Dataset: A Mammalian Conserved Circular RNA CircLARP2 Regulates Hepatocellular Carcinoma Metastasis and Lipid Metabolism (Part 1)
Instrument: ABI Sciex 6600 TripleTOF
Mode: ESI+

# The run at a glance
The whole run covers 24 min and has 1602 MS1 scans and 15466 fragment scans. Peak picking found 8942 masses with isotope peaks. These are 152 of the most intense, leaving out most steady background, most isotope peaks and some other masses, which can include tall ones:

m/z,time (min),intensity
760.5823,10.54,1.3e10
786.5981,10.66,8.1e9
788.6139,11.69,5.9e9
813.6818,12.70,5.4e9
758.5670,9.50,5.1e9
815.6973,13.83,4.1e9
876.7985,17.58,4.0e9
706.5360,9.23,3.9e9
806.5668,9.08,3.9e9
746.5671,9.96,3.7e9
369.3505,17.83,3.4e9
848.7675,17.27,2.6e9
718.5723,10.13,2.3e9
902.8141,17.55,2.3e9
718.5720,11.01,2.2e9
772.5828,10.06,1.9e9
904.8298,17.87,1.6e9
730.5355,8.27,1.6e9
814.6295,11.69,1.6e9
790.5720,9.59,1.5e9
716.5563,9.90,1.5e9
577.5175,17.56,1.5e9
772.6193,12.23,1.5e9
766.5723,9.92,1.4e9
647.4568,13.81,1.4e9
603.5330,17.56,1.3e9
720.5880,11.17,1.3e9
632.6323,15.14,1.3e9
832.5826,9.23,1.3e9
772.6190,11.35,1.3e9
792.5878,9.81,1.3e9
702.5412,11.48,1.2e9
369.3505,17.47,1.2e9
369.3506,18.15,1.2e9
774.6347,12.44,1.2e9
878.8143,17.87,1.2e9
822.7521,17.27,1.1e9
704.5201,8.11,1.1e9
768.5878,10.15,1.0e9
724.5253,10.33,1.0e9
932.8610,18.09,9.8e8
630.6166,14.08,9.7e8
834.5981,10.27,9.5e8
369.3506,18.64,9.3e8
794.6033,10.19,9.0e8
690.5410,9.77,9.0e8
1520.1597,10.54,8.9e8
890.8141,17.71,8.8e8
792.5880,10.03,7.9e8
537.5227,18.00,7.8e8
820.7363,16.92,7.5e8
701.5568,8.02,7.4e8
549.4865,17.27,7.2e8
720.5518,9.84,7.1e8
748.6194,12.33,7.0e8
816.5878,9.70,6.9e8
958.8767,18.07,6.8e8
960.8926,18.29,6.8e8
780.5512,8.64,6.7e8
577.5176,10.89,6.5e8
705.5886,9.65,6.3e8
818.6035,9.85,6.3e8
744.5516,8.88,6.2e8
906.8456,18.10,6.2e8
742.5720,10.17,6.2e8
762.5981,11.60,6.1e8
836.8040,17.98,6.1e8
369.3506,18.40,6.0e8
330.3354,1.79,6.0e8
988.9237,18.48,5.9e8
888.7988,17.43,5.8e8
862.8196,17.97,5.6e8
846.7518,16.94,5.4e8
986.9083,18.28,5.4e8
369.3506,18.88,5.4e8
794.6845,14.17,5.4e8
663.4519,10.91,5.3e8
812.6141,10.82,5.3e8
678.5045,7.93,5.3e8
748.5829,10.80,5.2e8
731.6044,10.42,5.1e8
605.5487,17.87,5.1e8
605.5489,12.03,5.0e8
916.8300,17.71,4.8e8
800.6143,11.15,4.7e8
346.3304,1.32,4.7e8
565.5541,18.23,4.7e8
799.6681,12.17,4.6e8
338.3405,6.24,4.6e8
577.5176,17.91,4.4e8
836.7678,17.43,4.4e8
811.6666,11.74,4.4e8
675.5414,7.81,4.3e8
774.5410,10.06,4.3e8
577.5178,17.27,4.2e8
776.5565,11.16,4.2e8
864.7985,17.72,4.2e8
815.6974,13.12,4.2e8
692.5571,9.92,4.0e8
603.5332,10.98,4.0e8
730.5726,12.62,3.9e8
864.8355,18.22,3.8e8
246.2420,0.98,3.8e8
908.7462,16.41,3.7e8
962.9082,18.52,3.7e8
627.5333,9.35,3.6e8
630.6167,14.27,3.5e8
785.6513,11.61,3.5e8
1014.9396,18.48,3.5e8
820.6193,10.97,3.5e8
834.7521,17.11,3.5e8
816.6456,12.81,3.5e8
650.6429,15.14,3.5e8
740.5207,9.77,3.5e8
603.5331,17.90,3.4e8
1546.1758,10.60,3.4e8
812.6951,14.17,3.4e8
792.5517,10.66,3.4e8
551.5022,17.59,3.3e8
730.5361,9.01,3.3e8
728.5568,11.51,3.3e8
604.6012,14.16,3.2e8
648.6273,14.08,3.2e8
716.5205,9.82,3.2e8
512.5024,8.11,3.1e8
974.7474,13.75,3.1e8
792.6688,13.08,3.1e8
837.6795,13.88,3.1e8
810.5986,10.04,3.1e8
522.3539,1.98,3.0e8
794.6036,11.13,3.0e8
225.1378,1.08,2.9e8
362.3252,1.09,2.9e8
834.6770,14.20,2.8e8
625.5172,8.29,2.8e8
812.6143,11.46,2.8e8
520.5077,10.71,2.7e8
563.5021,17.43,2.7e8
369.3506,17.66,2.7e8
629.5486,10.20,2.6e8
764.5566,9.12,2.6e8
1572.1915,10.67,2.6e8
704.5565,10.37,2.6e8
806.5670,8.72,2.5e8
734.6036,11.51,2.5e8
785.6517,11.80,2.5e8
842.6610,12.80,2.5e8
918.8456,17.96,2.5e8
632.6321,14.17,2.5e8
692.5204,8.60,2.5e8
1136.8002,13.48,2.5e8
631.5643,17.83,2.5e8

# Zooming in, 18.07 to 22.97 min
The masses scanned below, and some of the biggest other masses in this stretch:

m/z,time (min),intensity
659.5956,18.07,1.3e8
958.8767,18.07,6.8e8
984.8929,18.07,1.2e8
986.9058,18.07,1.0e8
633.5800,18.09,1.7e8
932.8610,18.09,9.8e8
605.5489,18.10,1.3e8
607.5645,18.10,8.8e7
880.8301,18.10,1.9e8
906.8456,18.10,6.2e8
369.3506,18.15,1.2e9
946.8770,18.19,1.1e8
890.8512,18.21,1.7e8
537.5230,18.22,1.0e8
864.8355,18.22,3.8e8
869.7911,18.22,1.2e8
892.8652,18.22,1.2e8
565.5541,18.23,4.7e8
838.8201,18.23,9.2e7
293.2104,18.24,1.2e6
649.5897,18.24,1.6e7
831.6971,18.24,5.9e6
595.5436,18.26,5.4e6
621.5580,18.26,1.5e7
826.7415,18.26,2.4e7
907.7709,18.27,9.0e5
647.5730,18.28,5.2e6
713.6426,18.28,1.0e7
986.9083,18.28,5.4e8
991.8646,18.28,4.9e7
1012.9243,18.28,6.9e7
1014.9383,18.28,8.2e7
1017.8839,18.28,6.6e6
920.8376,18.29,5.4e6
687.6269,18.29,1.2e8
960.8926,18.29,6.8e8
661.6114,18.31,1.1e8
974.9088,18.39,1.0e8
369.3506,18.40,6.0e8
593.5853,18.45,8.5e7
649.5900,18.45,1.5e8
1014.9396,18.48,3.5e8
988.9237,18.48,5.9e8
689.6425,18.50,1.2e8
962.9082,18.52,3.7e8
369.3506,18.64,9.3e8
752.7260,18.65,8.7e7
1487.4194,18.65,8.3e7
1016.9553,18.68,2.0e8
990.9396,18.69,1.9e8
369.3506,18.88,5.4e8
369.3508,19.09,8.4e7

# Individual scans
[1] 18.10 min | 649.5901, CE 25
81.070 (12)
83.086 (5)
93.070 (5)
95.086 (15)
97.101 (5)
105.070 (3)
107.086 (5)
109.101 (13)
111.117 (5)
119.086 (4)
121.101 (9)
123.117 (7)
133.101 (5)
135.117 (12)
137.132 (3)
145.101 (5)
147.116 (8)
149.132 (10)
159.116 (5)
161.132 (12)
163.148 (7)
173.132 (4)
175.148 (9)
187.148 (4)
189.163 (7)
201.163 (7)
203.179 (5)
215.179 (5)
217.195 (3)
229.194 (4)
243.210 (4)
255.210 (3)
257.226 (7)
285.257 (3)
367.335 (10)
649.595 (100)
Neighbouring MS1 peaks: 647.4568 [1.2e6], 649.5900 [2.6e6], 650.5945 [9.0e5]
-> Likely formula C45H76O2 ([M+H]+, ion C45H77O2+).
Annotated peaks: 81.070 C6H9+; 83.086 C6H11+; 93.070 C7H9+; 95.086 C7H11+; 97.101 C7H13+; 105.070 C8H9+; 107.086 C8H11+; 109.101 C8H13+; 111.117 C8H15+; 119.086 C9H11+; 121.101 C9H13+; 123.117 C9H15+; 133.101 C10H13+; 135.117 C10H15+; 137.132 C10H17+; 145.101 C11H13+; 147.116 C11H15+; 149.132 C11H17+; 159.116 C12H15+; 161.132 C12H17+; 163.148 C12H19+; 173.132 C13H17+; 175.148 C13H19+; 187.148 C14H19+; 189.163 C14H21+; 201.163 C15H21+; 203.179 C15H23+; 215.179 C16H23+; 217.195 C16H25+; 243.210 C18H27+; 257.226 C19H29+; 367.335 C27H43+; 649.595 C45H77O2+ (precursor)

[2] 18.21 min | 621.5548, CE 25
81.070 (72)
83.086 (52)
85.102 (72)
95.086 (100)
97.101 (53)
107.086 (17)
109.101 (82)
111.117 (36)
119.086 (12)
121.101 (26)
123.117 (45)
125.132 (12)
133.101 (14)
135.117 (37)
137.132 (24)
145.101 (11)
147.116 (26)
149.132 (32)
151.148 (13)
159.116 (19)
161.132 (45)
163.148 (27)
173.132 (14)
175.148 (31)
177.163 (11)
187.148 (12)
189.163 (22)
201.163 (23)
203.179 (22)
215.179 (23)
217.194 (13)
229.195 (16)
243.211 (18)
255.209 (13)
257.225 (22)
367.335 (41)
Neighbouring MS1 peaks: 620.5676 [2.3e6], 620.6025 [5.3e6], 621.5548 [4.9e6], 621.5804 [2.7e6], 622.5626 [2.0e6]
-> Tentative formulas, best first: C38H73N2O4+ 0.79. Under C38H73N2O4+: peaks explained: 243.211 C18H27+, 229.195 C17H25+, 217.194 C16H25+, 215.179 C16H23+, 203.179 C15H23+, 201.163 C15H21+, 189.163 C14H21+, 187.148 C14H19+, 177.163 C13H21+, 175.148 C13H19+, 173.132 C13H17+, 163.148 C12H19+, 161.132 C12H17+, 159.116 C12H15+, 151.148 C11H19+, 149.132 C11H17+, 147.116 C11H15+, 145.101 C11H13+, 137.132 C10H17+, 135.117 C10H15+, 133.101 C10H13+, 125.132 C9H17+, 123.117 C9H15+, 121.101 C9H13+, 119.086 C9H11+, 111.117 C8H15+, 109.101 C8H13+, 107.086 C8H11+, 97.101 C7H13+, 95.086 C7H11+, 85.102 C6H13+, 83.086 C6H11+, 81.070 C6H9+.

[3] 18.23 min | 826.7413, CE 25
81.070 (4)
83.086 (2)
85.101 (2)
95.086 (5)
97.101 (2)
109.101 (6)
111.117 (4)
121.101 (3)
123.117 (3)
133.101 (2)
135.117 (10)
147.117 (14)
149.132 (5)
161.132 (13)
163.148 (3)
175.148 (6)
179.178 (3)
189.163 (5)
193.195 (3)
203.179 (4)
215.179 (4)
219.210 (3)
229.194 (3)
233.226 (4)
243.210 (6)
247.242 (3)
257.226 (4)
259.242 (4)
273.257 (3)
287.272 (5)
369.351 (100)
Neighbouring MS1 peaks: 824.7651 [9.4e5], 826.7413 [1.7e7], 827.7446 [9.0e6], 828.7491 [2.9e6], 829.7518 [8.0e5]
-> Likely formula C57H92O2 ([M+NH4]+, ion C57H96NO2+). Likely class: Steroids and steroid derivatives.
Candidates for C57H92O2 [M+NH4]+, with the chance of each: C=C(C)C1CCC2(C(=O)OC3CCC4(C)C(=CCC5C4CCC4(C)C(C(C)CCCC(C)C)CCC54)C3)CCC3(C)C(CCC4C5(C)CCCC(C)(C)C5CCC43C)C12, p=0.13; none of these, p=0.87
Annotated peaks: 95.086 C7H11+; 109.101 C8H13+; 135.117 C10H15+; 147.117 C11H15+; 149.132 C11H17+; 161.132 C12H17+; 175.148 C13H19+; 189.163 C14H21+; 233.226 C17H29+; 257.226 C19H29+; 259.242 C19H31+; 369.351 C27H45+

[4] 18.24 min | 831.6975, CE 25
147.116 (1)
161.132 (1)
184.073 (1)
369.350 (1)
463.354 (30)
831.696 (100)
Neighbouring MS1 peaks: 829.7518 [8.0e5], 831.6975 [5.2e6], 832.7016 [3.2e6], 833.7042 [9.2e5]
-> Elutes with scan 3, and the two masses fit one molecule, C57H92O2, as [M+NH4]+ there and [M+Na]+ here. That would make the ion C57H92NaO2+.
Annotated peaks: 463.354 C30H48NaO2+; 831.696 C57H92NaO2+ (precursor)

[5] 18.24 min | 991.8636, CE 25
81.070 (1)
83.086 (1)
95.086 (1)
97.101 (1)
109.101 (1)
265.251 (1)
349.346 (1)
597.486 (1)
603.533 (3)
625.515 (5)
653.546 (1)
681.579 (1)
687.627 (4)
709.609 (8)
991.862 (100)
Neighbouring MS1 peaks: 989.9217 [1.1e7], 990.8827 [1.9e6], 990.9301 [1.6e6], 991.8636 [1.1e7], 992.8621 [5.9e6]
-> Ion formula probably C63H116NaO6+.
Annotated peaks: 81.070 C6H9+; 83.086 C6H11+; 95.086 C7H11+; 97.101 C7H13+; 109.101 C8H13+; 349.346 C24H45O+; 625.515 C39H70NaO4+; 653.546 C41H74NaO4+; 681.579 C43H78NaO4+; 709.609 C45H82NaO4+; 991.862 C63H116NaO6+ (precursor)

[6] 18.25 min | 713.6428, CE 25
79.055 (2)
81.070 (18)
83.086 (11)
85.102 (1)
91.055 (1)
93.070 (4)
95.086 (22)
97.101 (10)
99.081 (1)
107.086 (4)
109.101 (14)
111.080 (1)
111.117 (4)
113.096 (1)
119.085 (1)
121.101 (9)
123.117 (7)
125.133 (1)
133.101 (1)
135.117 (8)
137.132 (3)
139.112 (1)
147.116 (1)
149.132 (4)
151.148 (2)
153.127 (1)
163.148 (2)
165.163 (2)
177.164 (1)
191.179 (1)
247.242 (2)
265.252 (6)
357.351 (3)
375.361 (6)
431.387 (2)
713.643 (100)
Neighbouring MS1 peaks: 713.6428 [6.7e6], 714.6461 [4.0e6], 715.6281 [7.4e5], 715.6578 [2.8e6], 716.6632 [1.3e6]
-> Ion formula probably C47H85O4+.
Annotated peaks: 79.055 C6H7+; 81.070 C6H9+; 83.086 C6H11+; 85.102 C6H13+; 93.070 C7H9+; 95.086 C7H11+; 97.101 C7H13+; 107.086 C8H11+; 109.101 C8H13+; 111.080 C7H11O+; 111.117 C8H15+; 121.101 C9H13+; 123.117 C9H15+; 125.133 C9H17+; 133.101 C10H13+; 135.117 C10H15+; 137.132 C10H17+; 149.132 C11H17+; 151.148 C11H19+; 163.148 C12H19+; 165.163 C12H21+; 247.242 C18H31+; 265.252 C18H33O+; 357.351 C26H45+; 375.361 C26H47O+; 431.387 C29H51O2+; 713.643 C47H85O4+ (precursor)

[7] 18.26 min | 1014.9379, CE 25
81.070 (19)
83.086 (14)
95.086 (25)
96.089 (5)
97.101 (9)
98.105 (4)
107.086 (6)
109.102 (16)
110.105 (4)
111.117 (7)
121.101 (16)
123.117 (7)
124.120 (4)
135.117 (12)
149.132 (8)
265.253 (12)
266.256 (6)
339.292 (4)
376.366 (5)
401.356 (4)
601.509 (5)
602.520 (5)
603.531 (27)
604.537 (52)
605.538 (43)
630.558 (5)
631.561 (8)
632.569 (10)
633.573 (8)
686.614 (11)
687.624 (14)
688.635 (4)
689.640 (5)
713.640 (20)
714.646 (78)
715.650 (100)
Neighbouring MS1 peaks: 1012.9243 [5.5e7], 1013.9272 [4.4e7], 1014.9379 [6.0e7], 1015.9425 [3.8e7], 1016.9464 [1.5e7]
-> By mass alone: 149.132 C11H17+, 135.117 C10H15+, 123.117 C9H15+, 121.101 C9H13+, 111.117 C8H15+, 109.102 C8H13+, 107.086 C8H11+, 97.101 C7H13+, 95.086 C7H11+, 83.086 C6H11+, 81.070 C6H9+.

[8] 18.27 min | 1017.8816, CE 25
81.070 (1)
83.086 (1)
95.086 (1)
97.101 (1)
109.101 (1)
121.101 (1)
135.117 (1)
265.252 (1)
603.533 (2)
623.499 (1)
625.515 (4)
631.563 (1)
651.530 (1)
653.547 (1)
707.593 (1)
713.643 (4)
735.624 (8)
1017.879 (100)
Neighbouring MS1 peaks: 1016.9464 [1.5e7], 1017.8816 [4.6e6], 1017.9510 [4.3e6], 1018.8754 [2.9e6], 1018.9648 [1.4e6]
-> Ion formula probably C65H118NaO6+.
Annotated peaks: 81.070 C6H9+; 83.086 C6H11+; 95.086 C7H11+; 97.101 C7H13+; 109.101 C8H13+; 121.101 C9H13+; 135.117 C10H15+; 265.252 C18H33O+; 603.533 C37H72NaO4+; 625.515 C39H70NaO4+; 631.563 C39H76NaO4+; 653.547 C41H74NaO4+; 707.593 C45H80NaO4+; 735.624 C47H84NaO4+; 1017.879 C65H118NaO6+ (precursor)

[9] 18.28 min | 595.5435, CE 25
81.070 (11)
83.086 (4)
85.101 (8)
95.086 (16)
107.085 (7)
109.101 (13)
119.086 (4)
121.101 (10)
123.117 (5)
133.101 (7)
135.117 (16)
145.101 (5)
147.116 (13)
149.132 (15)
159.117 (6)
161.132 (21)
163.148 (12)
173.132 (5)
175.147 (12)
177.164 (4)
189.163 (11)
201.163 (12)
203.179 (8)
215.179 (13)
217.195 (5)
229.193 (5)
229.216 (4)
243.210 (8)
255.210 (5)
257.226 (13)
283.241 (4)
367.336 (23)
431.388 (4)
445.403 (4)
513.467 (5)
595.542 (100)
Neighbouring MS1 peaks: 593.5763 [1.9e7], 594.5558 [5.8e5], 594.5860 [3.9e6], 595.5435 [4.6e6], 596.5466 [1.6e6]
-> Formula only (level 4): ion C41H71O2+; adduct uncertain.
Annotated peaks: 81.070 C6H9+; 83.086 C6H11+; 85.101 C6H13+; 95.086 C7H11+; 107.085 C8H11+; 109.101 C8H13+; 119.086 C9H11+; 121.101 C9H13+; 123.117 C9H15+; 133.101 C10H13+; 135.117 C10H15+; 145.101 C11H13+; 147.116 C11H15+; 149.132 C11H17+; 159.117 C12H15+; 161.132 C12H17+; 163.148 C12H19+; 173.132 C13H17+; 175.147 C13H19+; 177.164 C13H21+; 189.163 C14H21+; 201.163 C15H21+; 203.179 C15H23+; 215.179 C16H23+; 217.195 C16H25+; 229.216 C14H29O2+; 243.210 C18H27+; 255.210 C19H27+; 257.226 C19H29+; 283.241 C21H31+; 367.336 C27H43+; 431.388 C29H51O2+; 513.467 C35H61O2+ (C6H10 lost); 595.542 C41H71O2+ (precursor)

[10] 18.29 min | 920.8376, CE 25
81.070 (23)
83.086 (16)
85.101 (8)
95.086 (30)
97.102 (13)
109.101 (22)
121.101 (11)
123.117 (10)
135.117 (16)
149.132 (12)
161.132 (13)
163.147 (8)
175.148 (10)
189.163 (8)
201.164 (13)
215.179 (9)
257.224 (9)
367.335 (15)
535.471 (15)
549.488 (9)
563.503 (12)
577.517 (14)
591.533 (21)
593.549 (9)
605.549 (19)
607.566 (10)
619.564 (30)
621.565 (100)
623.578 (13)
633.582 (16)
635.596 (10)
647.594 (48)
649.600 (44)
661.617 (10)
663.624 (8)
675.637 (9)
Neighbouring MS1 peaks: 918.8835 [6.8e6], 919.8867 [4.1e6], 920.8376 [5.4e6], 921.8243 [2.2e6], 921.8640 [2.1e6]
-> By mass alone: 161.132 C12H17+, 149.132 C11H17+, 135.117 C10H15+, 123.117 C9H15+, 121.101 C9H13+, 109.101 C8H13+, 97.102 C7H13+, 95.086 C7H11+, 85.101 C6H13+, 83.086 C6H11+, 81.070 C6H9+.

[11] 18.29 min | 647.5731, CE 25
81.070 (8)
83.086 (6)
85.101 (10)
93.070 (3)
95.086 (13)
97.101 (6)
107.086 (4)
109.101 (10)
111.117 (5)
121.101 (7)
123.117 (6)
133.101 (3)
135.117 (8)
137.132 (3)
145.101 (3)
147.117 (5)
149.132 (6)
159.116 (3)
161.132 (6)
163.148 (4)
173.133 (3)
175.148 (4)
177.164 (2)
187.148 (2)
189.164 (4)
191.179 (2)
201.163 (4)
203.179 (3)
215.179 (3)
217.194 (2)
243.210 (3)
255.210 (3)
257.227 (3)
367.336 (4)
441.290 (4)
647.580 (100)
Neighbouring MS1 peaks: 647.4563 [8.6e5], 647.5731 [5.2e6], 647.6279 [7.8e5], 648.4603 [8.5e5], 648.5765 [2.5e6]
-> Tentative formulas, best first: C45H75O2+ 0.58. Under C45H75O2+: assigned ions: 367.336 C27H43+, 257.227 C19H29+, 255.210 C19H27+, 243.210 C18H27+, 217.194 C16H25+, 215.179 C16H23+, 203.179 C15H23+, 201.163 C15H21+, 191.179 C14H23+, 189.164 C14H21+, 187.148 C14H19+, 177.164 C13H21+, 175.148 C13H19+, 173.133 C13H17+, 163.148 C12H19+, 161.132 C12H17+, 159.116 C12H15+, 149.132 C11H17+, 147.117 C11H15+, 145.101 C11H13+, 137.132 C10H17+, 135.117 C10H15+, 133.101 C10H13+, 123.117 C9H15+, 121.101 C9H13+, 111.117 C8H15+, 109.101 C8H13+, 107.086 C8H11+, 97.101 C7H13+, 95.086 C7H11+, 93.070 C7H9+, 85.101 C6H13+, 83.086 C6H11+, 81.070 C6H9+.

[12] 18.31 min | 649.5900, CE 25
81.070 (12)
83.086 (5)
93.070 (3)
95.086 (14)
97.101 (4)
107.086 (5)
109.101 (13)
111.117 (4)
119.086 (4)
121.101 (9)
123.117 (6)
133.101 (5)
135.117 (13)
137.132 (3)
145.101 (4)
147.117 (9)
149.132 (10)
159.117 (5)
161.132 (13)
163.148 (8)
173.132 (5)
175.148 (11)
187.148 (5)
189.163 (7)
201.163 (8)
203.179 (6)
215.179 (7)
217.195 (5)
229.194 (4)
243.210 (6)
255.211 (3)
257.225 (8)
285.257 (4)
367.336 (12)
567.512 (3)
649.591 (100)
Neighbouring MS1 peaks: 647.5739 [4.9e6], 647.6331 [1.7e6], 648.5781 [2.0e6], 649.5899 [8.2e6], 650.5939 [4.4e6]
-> Likely formula C45H76O2 ([M+H]+, ion C45H77O2+).
Annotated peaks: 81.070 C6H9+; 83.086 C6H11+; 93.070 C7H9+; 95.086 C7H11+; 97.101 C7H13+; 107.086 C8H11+; 109.101 C8H13+; 111.117 C8H15+; 119.086 C9H11+; 121.101 C9H13+; 123.117 C9H15+; 133.101 C10H13+; 135.117 C10H15+; 137.132 C10H17+; 145.101 C11H13+; 147.117 C11H15+; 149.132 C11H17+; 159.117 C12H15+; 161.132 C12H17+; 163.148 C12H19+; 173.132 C13H17+; 175.148 C13H19+; 187.148 C14H19+; 189.163 C14H21+; 201.163 C15H21+; 203.179 C15H23+; 215.179 C16H23+; 217.195 C16H25+; 243.210 C18H27+; 255.211 C19H27+; 367.336 C27H43+; 567.512 C39H67O2+ (C6H10 lost); 649.591 C45H77O2+ (precursor)

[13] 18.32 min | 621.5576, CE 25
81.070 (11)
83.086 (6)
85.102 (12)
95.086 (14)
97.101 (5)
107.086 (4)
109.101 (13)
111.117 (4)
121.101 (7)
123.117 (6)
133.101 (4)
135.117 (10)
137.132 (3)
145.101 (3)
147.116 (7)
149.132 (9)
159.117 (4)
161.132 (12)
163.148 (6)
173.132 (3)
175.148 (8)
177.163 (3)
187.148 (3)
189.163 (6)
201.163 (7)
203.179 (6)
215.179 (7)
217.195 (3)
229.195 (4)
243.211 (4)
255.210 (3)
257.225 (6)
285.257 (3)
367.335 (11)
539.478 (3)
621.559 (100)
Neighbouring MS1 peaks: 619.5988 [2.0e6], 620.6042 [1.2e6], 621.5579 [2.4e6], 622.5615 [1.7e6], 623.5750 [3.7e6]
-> Tentative formulas, best first: C43H73O2+ 0.56. Under C43H73O2+: assigned ions: 367.335 C27H43+, 285.257 C21H33+, 243.211 C18H27+, 229.195 C17H25+, 217.195 C16H25+, 215.179 C16H23+, 203.179 C15H23+, 201.163 C15H21+, 189.163 C14H21+, 187.148 C14H19+, 177.163 C13H21+, 175.148 C13H19+, 173.132 C13H17+, 163.148 C12H19+, 161.132 C12H17+, 159.117 C12H15+, 149.132 C11H17+, 147.116 C11H15+, 145.101 C11H13+, 137.132 C10H17+, 135.117 C10H15+, 133.101 C10H13+, 123.117 C9H15+, 121.101 C9H13+, 111.117 C8H15+, 109.101 C8H13+, 107.086 C8H11+, 97.101 C7H13+, 95.086 C7H11+, 85.102 C6H13+, 83.086 C6H11+, 81.070 C6H9+.

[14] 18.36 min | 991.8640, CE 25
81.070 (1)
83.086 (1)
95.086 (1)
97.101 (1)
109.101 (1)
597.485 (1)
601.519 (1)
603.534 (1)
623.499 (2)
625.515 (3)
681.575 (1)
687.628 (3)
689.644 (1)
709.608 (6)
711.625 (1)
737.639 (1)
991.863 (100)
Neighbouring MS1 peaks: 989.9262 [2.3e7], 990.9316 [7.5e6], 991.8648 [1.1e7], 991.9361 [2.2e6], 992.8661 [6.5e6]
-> Ion formula C63H116NaO6+; adduct and structure open.

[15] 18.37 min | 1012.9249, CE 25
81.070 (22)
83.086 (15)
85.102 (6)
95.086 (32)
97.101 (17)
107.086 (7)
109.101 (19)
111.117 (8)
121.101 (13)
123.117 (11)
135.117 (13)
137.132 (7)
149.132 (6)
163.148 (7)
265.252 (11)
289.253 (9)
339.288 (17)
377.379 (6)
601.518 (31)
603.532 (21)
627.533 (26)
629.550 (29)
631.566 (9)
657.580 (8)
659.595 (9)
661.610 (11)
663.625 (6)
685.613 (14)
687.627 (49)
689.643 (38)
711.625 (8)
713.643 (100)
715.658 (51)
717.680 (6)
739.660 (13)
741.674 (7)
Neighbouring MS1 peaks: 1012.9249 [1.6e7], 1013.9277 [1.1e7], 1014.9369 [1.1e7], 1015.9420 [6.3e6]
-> triacylglycerol; TG 62:4; C65H118O6; [M+NH4]+.
Annotated peaks: 81.070 C6H9+; 83.086 C6H11+; 85.102 C6H13+; 95.086 C7H11+; 97.101 C7H13+; 107.086 C8H11+; 109.101 C8H13+; 111.117 C8H15+; 121.101 C9H13+; 123.117 C9H15+; 135.117 C10H15+; 137.132 C10H17+; 149.132 C11H17+; 163.148 C12H19+; 289.253 C20H33O+; 377.379 C26H49O+; 601.518 C39H69O4+; 627.533 C41H71O4+; 629.550 C41H73O4+; 631.566 C41H75O4+; 657.580 C43H77O4+; 685.613 C45H81O4+; 687.627 C45H83O4+; 689.643 C45H85O4+; 713.643 C47H85O4+; 715.658 C47H87O4+; 739.660 C49H87O4+; 741.674 C49H89O4+

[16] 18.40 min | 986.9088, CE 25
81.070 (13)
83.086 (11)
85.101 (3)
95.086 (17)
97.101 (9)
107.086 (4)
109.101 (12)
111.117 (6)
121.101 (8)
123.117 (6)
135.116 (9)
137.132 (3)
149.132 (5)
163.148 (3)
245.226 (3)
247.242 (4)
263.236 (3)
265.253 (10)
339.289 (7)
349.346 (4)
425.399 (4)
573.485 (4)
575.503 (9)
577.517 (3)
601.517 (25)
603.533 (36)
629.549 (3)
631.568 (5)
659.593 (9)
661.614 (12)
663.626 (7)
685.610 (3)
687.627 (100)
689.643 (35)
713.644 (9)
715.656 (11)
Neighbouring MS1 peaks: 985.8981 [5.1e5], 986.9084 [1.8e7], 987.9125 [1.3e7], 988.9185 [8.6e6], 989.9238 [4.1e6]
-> Level 3: TG 60:3 | C63H116O6 | [M+NH4]+.
Annotated peaks: 81.070 C6H9+; 83.086 C6H11+; 95.086 C7H11+; 97.101 C7H13+; 109.101 C8H13+; 111.117 C8H15+; 121.101 C9H13+; 123.117 C9H15+; 135.116 C10H15+; 149.132 C11H17+; 265.253 C18H33O+; 339.289 C21H39O3+; 425.399 C27H53O3+; 575.503 C37H67O4+; 603.533 C39H71O4+; 631.568 C41H75O4+; 661.614 C43H81O4+; 687.627 C45H83O4+; 689.643 C45H85O4+; 713.644 C47H85O4+

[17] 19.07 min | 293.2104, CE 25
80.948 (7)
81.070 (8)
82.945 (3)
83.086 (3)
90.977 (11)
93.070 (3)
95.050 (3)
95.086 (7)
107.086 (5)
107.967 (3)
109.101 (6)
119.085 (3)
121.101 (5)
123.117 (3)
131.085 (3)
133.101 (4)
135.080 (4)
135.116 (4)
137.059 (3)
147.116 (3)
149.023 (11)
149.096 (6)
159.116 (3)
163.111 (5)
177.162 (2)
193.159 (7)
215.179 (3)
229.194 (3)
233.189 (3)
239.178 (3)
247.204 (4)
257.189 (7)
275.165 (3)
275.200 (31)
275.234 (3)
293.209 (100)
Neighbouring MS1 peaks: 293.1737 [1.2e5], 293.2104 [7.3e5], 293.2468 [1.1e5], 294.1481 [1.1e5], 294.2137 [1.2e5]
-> Neutral losses: H2O to 275.200, 2 H2O to 257.189. By mass alone: 149.096 C10H13O+, 147.116 C11H15+, 131.085 C10H11+, 123.117 C9H15+, 121.101 C9H13+, 109.101 C8H13+, 107.086 C8H11+, 95.086 C7H11+, 93.070 C7H9+, 83.086 C6H11+, 81.070 C6H9+.

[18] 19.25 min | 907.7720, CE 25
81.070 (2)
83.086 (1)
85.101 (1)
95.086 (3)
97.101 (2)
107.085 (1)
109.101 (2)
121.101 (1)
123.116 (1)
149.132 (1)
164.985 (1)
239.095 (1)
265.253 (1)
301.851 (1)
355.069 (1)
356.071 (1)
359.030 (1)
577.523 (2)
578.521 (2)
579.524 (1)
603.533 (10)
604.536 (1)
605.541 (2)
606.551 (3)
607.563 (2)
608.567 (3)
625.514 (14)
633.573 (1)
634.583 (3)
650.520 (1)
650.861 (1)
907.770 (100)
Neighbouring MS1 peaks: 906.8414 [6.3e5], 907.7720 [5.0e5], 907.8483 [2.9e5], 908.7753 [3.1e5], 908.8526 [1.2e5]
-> Ion formula C57H104NaO6+; adduct and structure open.

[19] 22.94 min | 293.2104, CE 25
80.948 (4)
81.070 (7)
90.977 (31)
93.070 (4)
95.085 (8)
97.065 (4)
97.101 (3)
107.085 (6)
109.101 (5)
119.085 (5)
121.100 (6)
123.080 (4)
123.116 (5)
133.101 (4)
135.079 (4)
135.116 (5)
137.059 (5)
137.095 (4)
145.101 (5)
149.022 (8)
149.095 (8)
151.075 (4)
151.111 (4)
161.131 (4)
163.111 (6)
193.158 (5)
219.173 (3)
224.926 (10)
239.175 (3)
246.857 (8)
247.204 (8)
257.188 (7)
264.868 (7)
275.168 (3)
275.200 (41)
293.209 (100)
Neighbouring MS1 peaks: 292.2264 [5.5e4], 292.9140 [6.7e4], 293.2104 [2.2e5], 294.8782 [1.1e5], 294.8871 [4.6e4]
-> Neutral losses: H2O to 275.200. By mass alone: 133.101 C10H13+, 123.116 C9H15+, 123.080 C8H11O+, 109.101 C8H13+, 107.085 C8H11+, 97.101 C7H13+, 97.065 C6H9O+, 95.085 C7H11+, 93.070 C7H9+, 81.070 C6H9+.

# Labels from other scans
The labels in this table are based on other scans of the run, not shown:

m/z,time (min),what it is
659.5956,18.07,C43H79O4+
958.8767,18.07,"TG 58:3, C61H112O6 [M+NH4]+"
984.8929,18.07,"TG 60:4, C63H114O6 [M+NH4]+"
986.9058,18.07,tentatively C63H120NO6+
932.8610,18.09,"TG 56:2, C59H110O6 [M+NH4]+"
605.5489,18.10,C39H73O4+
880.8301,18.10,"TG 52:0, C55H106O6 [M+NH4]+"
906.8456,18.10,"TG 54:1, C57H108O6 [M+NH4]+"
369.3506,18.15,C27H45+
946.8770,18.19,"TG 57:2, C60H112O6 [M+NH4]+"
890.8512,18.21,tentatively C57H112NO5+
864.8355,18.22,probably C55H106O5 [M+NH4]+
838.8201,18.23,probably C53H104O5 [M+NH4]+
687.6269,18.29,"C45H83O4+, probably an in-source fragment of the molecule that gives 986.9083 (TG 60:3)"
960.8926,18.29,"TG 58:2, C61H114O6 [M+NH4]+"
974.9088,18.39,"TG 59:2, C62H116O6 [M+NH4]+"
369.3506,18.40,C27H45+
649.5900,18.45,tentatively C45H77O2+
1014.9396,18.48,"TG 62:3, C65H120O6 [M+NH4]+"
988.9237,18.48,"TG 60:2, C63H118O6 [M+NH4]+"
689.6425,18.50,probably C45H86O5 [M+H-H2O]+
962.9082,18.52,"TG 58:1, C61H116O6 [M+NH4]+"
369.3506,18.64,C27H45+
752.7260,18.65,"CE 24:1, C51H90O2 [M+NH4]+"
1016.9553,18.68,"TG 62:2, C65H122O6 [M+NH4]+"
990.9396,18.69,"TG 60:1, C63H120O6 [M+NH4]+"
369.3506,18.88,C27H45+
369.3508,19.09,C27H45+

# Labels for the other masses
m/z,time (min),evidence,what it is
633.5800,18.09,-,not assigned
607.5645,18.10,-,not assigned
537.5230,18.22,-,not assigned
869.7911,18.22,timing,probably [M+Na]+ of the molecule that gives 864.8355 (C55H106O5)
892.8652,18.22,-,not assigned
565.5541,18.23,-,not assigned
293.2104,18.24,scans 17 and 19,not assigned
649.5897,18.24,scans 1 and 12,probably C45H76O2 [M+H]+
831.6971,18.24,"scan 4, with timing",probably [M+Na]+ of the molecule that gives 826.7415 (C57H92O2)
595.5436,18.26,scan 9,C41H71O2+
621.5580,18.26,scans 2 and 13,not assigned
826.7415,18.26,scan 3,probably C57H92O2 [M+NH4]+
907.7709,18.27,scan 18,probably C57H104NaO6+
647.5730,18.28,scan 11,not assigned
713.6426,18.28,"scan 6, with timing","C47H85O4+, probably an in-source fragment of the molecule that gives 1012.9243 (TG 62:4)"
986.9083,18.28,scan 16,"TG 60:3, C63H116O6 [M+NH4]+"
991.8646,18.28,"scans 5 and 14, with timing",probably [M+Na]+ of the molecule that gives 986.9083 (TG 60:3)
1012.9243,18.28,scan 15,"TG 62:4, C65H118O6 [M+NH4]+"
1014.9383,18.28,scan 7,not assigned
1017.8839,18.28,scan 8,tentatively C65H118NaO6+
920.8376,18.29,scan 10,not assigned
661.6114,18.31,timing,probably an in-source fragment of the molecule that gives 986.9083 (TG 60:3)
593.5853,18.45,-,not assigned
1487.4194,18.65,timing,probably [2M+NH4]+ of the molecule that gives 752.7260 (CE 24:1)

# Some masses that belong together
- At 18.22 min, 2 masses probably come from one molecule, C55H106O5: 864.8355 [M+NH4]+ and 869.7911 [M+Na]+.
- At 18.26 min, 2 masses probably come from one molecule, C57H92O2: 826.7415 [M+NH4]+ and 831.6971 [M+Na]+.
- At 18.28 min, 4 masses probably come from one molecule, TG 60:3 (C63H116O6): 986.9083 [M+NH4]+, 991.8646 [M+Na]+, 661.6114 fragment and 687.6269 fragment.
- At 18.28 min, 2 masses probably come from one molecule, TG 62:4 (C65H118O6): 1012.9243 [M+NH4]+ and 713.6426 fragment.
- At 18.65 min, 2 masses probably come from one molecule, CE 24:1 (C51H90O2): 752.7260 [M+NH4]+ and 1487.4194 [2M+NH4]+.